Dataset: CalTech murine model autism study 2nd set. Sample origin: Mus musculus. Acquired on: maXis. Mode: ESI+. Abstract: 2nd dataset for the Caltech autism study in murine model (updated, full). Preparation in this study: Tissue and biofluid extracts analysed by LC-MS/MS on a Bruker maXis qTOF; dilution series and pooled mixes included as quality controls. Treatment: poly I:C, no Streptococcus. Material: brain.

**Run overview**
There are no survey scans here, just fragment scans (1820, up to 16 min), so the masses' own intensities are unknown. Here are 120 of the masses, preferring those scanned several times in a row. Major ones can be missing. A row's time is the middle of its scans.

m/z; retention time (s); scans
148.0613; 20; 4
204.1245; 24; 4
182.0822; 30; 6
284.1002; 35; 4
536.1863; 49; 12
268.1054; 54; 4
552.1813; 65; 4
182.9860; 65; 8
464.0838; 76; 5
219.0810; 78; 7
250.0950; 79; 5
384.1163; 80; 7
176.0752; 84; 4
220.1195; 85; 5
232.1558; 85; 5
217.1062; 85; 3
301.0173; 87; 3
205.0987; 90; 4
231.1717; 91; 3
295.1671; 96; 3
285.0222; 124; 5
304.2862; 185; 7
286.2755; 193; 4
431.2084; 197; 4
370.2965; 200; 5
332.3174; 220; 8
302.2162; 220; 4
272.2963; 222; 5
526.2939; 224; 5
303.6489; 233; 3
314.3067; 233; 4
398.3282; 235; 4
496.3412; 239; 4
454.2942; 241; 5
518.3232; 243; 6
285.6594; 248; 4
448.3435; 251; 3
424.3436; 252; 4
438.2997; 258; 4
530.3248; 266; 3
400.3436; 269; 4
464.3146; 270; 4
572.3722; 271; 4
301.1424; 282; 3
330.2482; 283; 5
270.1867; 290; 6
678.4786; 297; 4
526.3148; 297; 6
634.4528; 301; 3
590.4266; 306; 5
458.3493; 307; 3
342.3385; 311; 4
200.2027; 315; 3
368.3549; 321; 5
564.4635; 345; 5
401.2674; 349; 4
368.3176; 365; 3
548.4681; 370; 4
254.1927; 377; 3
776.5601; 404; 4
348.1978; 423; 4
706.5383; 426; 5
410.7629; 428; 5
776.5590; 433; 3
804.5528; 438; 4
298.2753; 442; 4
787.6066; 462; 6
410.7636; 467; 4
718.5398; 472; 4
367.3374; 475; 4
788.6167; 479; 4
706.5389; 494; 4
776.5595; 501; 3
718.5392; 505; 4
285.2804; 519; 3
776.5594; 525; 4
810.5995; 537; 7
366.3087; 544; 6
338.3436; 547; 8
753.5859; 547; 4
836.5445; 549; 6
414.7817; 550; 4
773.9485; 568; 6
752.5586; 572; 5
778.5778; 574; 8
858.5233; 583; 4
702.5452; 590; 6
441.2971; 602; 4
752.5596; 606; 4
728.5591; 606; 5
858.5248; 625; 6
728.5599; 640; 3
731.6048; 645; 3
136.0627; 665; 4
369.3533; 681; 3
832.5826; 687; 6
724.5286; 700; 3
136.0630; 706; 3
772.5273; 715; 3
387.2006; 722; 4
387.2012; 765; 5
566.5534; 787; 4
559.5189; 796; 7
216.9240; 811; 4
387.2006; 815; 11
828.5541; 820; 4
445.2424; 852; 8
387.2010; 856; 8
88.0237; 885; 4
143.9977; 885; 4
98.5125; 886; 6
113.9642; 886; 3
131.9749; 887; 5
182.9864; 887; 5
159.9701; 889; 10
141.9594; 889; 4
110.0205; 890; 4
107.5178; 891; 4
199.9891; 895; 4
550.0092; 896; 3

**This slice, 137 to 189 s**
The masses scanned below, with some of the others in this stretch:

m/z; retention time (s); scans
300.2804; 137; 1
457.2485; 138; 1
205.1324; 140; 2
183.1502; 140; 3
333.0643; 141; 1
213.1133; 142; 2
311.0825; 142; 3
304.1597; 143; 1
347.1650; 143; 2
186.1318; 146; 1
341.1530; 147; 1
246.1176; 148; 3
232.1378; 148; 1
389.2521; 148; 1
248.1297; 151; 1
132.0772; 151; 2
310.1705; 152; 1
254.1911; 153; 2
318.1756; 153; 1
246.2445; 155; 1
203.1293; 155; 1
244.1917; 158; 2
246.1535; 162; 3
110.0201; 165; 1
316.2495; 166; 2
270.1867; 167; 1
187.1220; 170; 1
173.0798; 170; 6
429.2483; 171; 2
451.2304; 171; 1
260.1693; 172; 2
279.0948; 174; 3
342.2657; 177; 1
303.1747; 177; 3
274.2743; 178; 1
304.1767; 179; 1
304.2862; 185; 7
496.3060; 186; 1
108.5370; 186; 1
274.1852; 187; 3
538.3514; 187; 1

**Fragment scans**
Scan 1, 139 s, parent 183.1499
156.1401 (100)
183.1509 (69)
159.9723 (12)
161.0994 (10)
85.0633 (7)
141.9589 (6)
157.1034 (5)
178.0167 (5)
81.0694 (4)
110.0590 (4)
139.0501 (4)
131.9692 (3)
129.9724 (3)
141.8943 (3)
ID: Likely formula C10H18N2O ([M+H]+, ion C10H19N2O+). This scan alone may not settle the call.
Annotated peaks:
- 81.0694 = C6H9+
- 156.1401 = C9H18NO+ (loss of HCN)
- 183.1509 = precursor

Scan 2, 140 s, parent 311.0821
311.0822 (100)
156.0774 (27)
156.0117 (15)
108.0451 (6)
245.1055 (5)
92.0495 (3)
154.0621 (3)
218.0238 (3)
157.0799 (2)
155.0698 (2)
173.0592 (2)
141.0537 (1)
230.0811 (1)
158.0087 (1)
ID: [M+H]+ of Sulfadimethoxine (C12H14N4O4S); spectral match. COc1cc(NS(=O)(=O)c2ccc(N)cc2)nc(OC)n1 Alternative with the same formula: Sulfadoxine (COc1ncnc(NS(=O)(=O)c2ccc(N)cc2)c1OC).
Annotated peaks:
- 92.0495 = C6H6N+
- 108.0451 = C6H6NO+
- 154.0621 = C6H8N3O2+
- 156.0117 = C6H6NO2S+
- 156.0774 = C6H10N3O2+
- 218.0238 = C6H8N3O4S+ (loss of C6H7N)
- 245.1055 = C12H13N4O2+ (loss of H2O2S)
- 311.0822 = precursor

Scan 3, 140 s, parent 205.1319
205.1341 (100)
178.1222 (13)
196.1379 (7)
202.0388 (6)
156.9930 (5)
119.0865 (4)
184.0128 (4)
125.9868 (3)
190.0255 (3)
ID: Appears at about the same time as scan 1, and together they fit one molecule, C10H18N2O, as [M+H]+ there and [M+Na]+ here. Without that clue: Mass differences fit HCN to 178.1222. No confident formula. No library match.

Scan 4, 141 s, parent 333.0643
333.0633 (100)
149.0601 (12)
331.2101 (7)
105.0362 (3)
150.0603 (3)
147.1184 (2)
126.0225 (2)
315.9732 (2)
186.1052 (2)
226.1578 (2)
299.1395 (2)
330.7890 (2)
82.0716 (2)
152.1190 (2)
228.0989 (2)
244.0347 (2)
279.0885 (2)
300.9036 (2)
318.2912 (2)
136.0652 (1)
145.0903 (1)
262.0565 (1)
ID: Elutes with scan 2, and together they fit one molecule, C12H14N4O4S, as [M+H]+ there and [M+Na]+ here. That would make the ion C12H14N4NaO4S+.

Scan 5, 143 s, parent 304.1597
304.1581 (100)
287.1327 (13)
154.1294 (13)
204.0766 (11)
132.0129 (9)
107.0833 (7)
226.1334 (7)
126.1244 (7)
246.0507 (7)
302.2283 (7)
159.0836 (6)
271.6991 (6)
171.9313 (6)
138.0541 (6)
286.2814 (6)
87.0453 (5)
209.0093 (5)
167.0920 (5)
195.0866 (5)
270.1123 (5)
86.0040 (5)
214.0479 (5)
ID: Mass differences fit NH3 to 287.1327. Small ions: 87.0453 C4H7O2+. No confident formula. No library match.

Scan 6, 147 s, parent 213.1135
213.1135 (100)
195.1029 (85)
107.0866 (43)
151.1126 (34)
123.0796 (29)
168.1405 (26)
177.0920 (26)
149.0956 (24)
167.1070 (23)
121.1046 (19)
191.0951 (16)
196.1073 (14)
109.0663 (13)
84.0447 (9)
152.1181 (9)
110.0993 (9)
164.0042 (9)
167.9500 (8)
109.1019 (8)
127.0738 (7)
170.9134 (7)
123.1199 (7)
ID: The ion is C11H17O4+.
Annotated peaks:
- 107.0866 = C8H11+
- 109.0663 = C7H9O+
- 109.1019 = C8H13+
- 149.0956 = C10H13O+ (loss of CH2O2 + H2O)
- 151.1126 = C10H15O+ (loss of CH2O3)
- 167.1070 = C10H15O2+ (loss of CH2O2)
- 177.0920 = C11H13O2+ (loss of 2 H2O)
- 195.1029 = C11H15O3+ (loss of H2O)
- 213.1135 = precursor

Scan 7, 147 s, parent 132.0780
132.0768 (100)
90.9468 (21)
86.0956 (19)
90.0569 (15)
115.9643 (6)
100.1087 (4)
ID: Best ion formula, uncertain: C4H10N3O2+. This scan alone may not settle the call.

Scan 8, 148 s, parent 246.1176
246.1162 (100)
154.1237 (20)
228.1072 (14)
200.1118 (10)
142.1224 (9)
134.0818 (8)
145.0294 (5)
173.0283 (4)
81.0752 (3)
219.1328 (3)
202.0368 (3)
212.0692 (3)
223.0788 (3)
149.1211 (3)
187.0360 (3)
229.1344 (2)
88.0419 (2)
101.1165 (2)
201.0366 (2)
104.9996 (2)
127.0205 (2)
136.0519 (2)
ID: Best ion formula, uncertain: C11H20NO3S+. This scan alone may not settle the call.
Annotated peaks:
- 134.0818 = C5H12NO3+
- 136.0519 = C8H8O2+•
- 142.1224 = C8H16NO+
- 149.1211 = C10H15N+•
- 154.1237 = C9H16NO+ (loss of C2H4O2S)
- 173.0283 = C7H9O3S+ (loss of C4H11N)
- 200.1118 = C10H18NOS+ (loss of CH2O2)
- 228.1072 = C11H18NO2S+ (loss of H2O)
- 246.1162 = precursor

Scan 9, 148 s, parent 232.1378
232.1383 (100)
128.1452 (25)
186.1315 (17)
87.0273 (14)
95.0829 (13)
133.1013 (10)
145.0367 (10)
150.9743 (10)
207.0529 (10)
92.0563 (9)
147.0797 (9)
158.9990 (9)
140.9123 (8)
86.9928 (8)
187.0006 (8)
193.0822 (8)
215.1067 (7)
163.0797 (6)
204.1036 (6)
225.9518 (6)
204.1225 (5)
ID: Mass differences fit CH2O2 to 186.1315. No confident formula. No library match.

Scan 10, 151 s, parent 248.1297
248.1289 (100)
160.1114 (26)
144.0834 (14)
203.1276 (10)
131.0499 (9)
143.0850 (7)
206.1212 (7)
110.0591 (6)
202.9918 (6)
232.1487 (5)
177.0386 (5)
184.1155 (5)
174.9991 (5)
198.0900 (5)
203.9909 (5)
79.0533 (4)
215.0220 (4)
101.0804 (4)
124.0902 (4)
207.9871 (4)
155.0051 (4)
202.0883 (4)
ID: The ion is C14H18NO3+. This scan alone may not settle the call.

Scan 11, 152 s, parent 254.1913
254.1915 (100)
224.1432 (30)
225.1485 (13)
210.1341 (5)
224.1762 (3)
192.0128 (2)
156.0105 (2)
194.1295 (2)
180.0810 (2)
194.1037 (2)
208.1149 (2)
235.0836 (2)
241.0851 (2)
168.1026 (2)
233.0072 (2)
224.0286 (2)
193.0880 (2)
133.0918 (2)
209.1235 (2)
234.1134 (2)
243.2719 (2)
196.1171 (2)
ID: Best ion formula, uncertain: C18H24N+.
Annotated peaks:
- 224.1432 = C16H18N+ (loss of C2H6)
- 254.1915 = precursor

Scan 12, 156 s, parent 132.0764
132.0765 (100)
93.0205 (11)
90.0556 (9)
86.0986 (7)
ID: Best ion formula, uncertain: C4H10N3O2+.

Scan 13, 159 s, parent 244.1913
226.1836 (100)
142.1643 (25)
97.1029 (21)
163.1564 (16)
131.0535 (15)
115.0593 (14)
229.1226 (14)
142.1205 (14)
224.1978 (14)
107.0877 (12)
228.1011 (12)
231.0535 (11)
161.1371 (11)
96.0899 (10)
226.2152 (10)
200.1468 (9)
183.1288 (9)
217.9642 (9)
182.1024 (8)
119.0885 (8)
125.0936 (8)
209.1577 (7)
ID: The ion is C13H26NO3+. Some main peaks are unassigned, so the spectrum may be mixed.

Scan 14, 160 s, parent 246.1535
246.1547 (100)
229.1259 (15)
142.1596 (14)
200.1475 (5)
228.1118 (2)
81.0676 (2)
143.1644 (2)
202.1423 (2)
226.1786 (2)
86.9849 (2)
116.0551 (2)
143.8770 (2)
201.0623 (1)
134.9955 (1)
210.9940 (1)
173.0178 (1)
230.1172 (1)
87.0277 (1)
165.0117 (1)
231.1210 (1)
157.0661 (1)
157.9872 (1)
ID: Best ion formula, uncertain: C12H24NO2S+. This scan alone may not settle the call.
Annotated peaks:
- 87.0277 = C4H7S+
- 142.1596 = C9H20N+
- 200.1475 = C11H22NS+ (loss of CH2O2)
- 229.1259 = C12H21O2S+ (loss of NH3)
- 246.1547 = precursor

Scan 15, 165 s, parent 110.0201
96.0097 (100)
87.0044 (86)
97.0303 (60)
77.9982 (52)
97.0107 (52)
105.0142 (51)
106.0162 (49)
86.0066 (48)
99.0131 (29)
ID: Likely inorganic or metal-containing ion. This scan alone may not settle the call.

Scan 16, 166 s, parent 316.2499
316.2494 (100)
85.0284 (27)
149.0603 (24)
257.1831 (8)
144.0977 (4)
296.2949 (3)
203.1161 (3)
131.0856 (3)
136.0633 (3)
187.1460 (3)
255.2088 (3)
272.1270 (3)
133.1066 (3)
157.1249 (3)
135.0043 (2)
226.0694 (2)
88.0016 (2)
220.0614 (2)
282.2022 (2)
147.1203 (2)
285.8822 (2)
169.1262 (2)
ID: Best ion formula, uncertain: C17H34NO4+.
Annotated peaks:
- 85.0284 = C4H5O2+
- 131.0856 = C10H11+
- 149.0603 = C9H9O2+
- 316.2494 = precursor

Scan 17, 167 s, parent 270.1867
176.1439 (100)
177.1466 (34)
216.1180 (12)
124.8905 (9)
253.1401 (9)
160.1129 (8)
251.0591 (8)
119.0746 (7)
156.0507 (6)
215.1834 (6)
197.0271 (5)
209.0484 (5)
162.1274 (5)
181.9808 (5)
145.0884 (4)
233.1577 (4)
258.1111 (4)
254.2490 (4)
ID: Best ion formula, uncertain: C18H24NO+.
Annotated peaks:
- 160.1129 = C11H14N+
- 162.1274 = C11H16N+
- 176.1439 = C12H18N+ (loss of C6H6O)

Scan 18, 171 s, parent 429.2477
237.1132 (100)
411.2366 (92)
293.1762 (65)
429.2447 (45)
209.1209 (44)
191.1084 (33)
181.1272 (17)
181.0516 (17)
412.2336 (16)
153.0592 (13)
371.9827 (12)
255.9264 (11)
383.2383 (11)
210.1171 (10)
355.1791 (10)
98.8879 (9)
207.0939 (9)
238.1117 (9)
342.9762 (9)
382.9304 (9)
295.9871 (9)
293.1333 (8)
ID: Likely formula C22H36O8 ([M+H]+, ion C22H37O8+). This scan alone may not settle the call.
Annotated peaks:
- 181.0516 = C9H9O4+
- 191.1084 = C12H15O2+
- 237.1132 = C13H17O4+
- 293.1762 = C17H25O4+
- 355.1791 = C18H27O7+ (loss of C4H10O)
- 411.2366 = C22H35O7+ (loss of H2O)

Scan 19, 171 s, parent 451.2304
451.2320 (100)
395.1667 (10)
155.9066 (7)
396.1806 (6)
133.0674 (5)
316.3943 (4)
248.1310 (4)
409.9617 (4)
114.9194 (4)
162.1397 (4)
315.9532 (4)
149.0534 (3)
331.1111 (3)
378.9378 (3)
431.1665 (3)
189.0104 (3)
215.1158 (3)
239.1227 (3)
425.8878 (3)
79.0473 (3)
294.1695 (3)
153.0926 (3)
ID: Elutes with scan 18, and together they fit one molecule, C22H36O8, as [M+H]+ there and [M+Na]+ here. The ion is then C22H36NaO8+.

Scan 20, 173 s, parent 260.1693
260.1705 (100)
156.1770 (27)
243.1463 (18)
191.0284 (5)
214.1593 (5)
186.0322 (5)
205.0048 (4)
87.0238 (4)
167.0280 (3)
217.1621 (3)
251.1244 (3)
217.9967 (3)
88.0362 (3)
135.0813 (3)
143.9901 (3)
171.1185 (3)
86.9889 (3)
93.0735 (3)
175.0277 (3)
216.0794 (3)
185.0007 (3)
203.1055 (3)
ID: Best ion formula, uncertain: C13H26NO2S+. This scan alone may not settle the call.

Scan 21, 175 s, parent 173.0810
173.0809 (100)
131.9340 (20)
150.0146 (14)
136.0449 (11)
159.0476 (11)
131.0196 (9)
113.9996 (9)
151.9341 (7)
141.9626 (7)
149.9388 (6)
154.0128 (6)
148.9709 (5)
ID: Best ion formula, uncertain: C8H13O4+. This spectrum alone may not be enough to confirm it.

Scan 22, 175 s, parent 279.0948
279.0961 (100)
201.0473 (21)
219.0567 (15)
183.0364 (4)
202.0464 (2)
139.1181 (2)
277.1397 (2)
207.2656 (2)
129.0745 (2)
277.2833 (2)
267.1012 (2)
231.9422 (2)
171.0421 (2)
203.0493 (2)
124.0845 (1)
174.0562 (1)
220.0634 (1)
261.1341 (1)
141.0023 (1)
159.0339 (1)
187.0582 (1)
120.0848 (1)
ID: [M+H]+ of C18H15OP; best candidate, uncertain: Triphenylphosphine oxide, O=P(c1ccccc1)(c1ccccc1)c1ccccc1.

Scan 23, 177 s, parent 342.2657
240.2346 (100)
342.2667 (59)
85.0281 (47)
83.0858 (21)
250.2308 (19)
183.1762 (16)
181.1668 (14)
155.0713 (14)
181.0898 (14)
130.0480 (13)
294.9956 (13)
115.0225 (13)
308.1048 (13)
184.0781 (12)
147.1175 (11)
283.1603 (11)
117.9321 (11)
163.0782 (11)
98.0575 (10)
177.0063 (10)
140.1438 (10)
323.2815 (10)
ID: Best ion formula, uncertain: C19H36NO4+. Likely class: Fatty Acyls.
Annotated peaks:
- 83.0858 = C6H11+
- 85.0281 = C4H5O2+
- 140.1438 = C9H18N+
- 147.1175 = C11H15+
- 155.0713 = C8H11O3+
- 183.1762 = C12H23O+
- 240.2346 = C15H30NO+
- 342.2667 = precursor

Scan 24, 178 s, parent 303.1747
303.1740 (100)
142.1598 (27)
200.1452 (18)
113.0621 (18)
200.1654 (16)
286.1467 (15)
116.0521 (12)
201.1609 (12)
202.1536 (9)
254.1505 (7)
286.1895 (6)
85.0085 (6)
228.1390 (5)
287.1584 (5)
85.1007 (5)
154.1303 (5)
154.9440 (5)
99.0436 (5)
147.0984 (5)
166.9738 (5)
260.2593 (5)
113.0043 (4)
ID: Small ions: 142.1598 C9H20N+, 85.1007 C6H13+. No confident formula. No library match.

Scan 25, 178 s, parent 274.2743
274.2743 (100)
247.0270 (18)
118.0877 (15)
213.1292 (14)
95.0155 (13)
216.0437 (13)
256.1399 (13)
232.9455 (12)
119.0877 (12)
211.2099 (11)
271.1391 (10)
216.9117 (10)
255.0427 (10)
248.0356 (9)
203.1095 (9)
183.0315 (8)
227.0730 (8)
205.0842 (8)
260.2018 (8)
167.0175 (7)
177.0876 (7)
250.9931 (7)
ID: Best ion formula, uncertain: C16H36NO2+.

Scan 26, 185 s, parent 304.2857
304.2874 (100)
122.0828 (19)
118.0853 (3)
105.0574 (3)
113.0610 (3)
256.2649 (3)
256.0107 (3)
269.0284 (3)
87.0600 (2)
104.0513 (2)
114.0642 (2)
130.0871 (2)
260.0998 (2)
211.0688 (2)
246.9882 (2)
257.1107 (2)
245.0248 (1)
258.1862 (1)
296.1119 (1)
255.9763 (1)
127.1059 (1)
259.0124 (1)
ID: Best ion formula, uncertain: C17H38NO3+.
Annotated peaks:
- 113.0610 = C6H9O2+
- 122.0828 = C4H12NO3+
- 130.0871 = C6H12NO2+
- 256.2649 = C16H34NO+ (loss of CH4O2)
- 304.2874 = precursor

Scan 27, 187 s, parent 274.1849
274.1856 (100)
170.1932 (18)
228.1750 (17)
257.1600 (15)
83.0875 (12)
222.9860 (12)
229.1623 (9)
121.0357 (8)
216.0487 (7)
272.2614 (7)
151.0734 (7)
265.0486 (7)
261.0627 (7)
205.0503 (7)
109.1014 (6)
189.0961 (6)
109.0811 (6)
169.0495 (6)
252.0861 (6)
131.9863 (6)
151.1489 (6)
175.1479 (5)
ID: Mass differences fit NH3 to 257.1600. Small ions: 151.1489 C11H19+, 109.1014 C8H13+. No confident formula. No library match.

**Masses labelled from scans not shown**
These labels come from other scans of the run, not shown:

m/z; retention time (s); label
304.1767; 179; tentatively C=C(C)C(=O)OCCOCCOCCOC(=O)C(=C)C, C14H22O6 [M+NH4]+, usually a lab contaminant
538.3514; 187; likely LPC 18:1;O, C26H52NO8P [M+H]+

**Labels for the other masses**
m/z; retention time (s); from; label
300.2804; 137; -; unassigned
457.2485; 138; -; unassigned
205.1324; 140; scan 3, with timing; probably [M+Na]+ of the molecule that gives 183.1502 (C10H18N2O)
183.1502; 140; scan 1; probably C10H18N2O [M+H]+
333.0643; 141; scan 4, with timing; probably [M+Na]+ of the molecule that gives 311.0825 (putatively Sulfadimethoxine or an isomer), often an added standard
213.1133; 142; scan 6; C11H17O4+
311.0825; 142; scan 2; putatively Sulfadimethoxine or an isomer, C12H14N4O4S [M+H]+, often an added standard
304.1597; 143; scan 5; unassigned
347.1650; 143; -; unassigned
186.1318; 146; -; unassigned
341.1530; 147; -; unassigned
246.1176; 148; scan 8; tentatively C11H20NO3S+
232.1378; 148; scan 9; unassigned
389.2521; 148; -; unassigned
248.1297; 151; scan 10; probably C14H18NO3+
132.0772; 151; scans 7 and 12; tentatively C4H10N3O2+
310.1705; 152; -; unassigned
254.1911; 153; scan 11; tentatively C18H24N+
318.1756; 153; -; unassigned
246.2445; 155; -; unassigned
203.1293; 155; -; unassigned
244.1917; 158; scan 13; probably C13H26NO3+ (the spectrum may be mixed)
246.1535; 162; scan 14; tentatively C12H24NO2S+
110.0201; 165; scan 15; probably an inorganic or metal-containing ion
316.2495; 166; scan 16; tentatively C17H34NO4+
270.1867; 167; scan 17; tentatively C18H24NO+
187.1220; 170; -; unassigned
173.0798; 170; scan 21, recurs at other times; tentatively C8H13O4+ (perhaps background, or a peak's tail)
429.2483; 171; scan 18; probably C22H36O8 [M+H]+
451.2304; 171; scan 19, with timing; probably [M+Na]+ of the molecule that gives 429.2483 (C22H36O8)
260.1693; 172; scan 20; tentatively C13H26NO2S+
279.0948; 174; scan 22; tentatively Triphenylphosphine oxide, C18H15OP [M+H]+, usually a lab contaminant
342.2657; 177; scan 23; tentatively C19H36NO4+
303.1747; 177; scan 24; unassigned
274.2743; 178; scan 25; tentatively C16H36NO2+
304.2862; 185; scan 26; tentatively C17H38NO3+
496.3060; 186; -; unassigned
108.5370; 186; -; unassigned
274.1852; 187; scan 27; unassigned

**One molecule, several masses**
- At 140 s, 2 masses probably come from one molecule, C10H18N2O: 183.1502 [M+H]+ and 205.1324 [M+Na]+.
- At 142 s, 2 masses probably come from one molecule, putatively Sulfadimethoxine or an isomer (C12H14N4O4S), often an added standard: 311.0825 [M+H]+ and 333.0643 [M+Na]+.
- At 171 s, 2 masses probably come from one molecule, C22H36O8: 429.2483 [M+H]+ and 451.2304 [M+Na]+.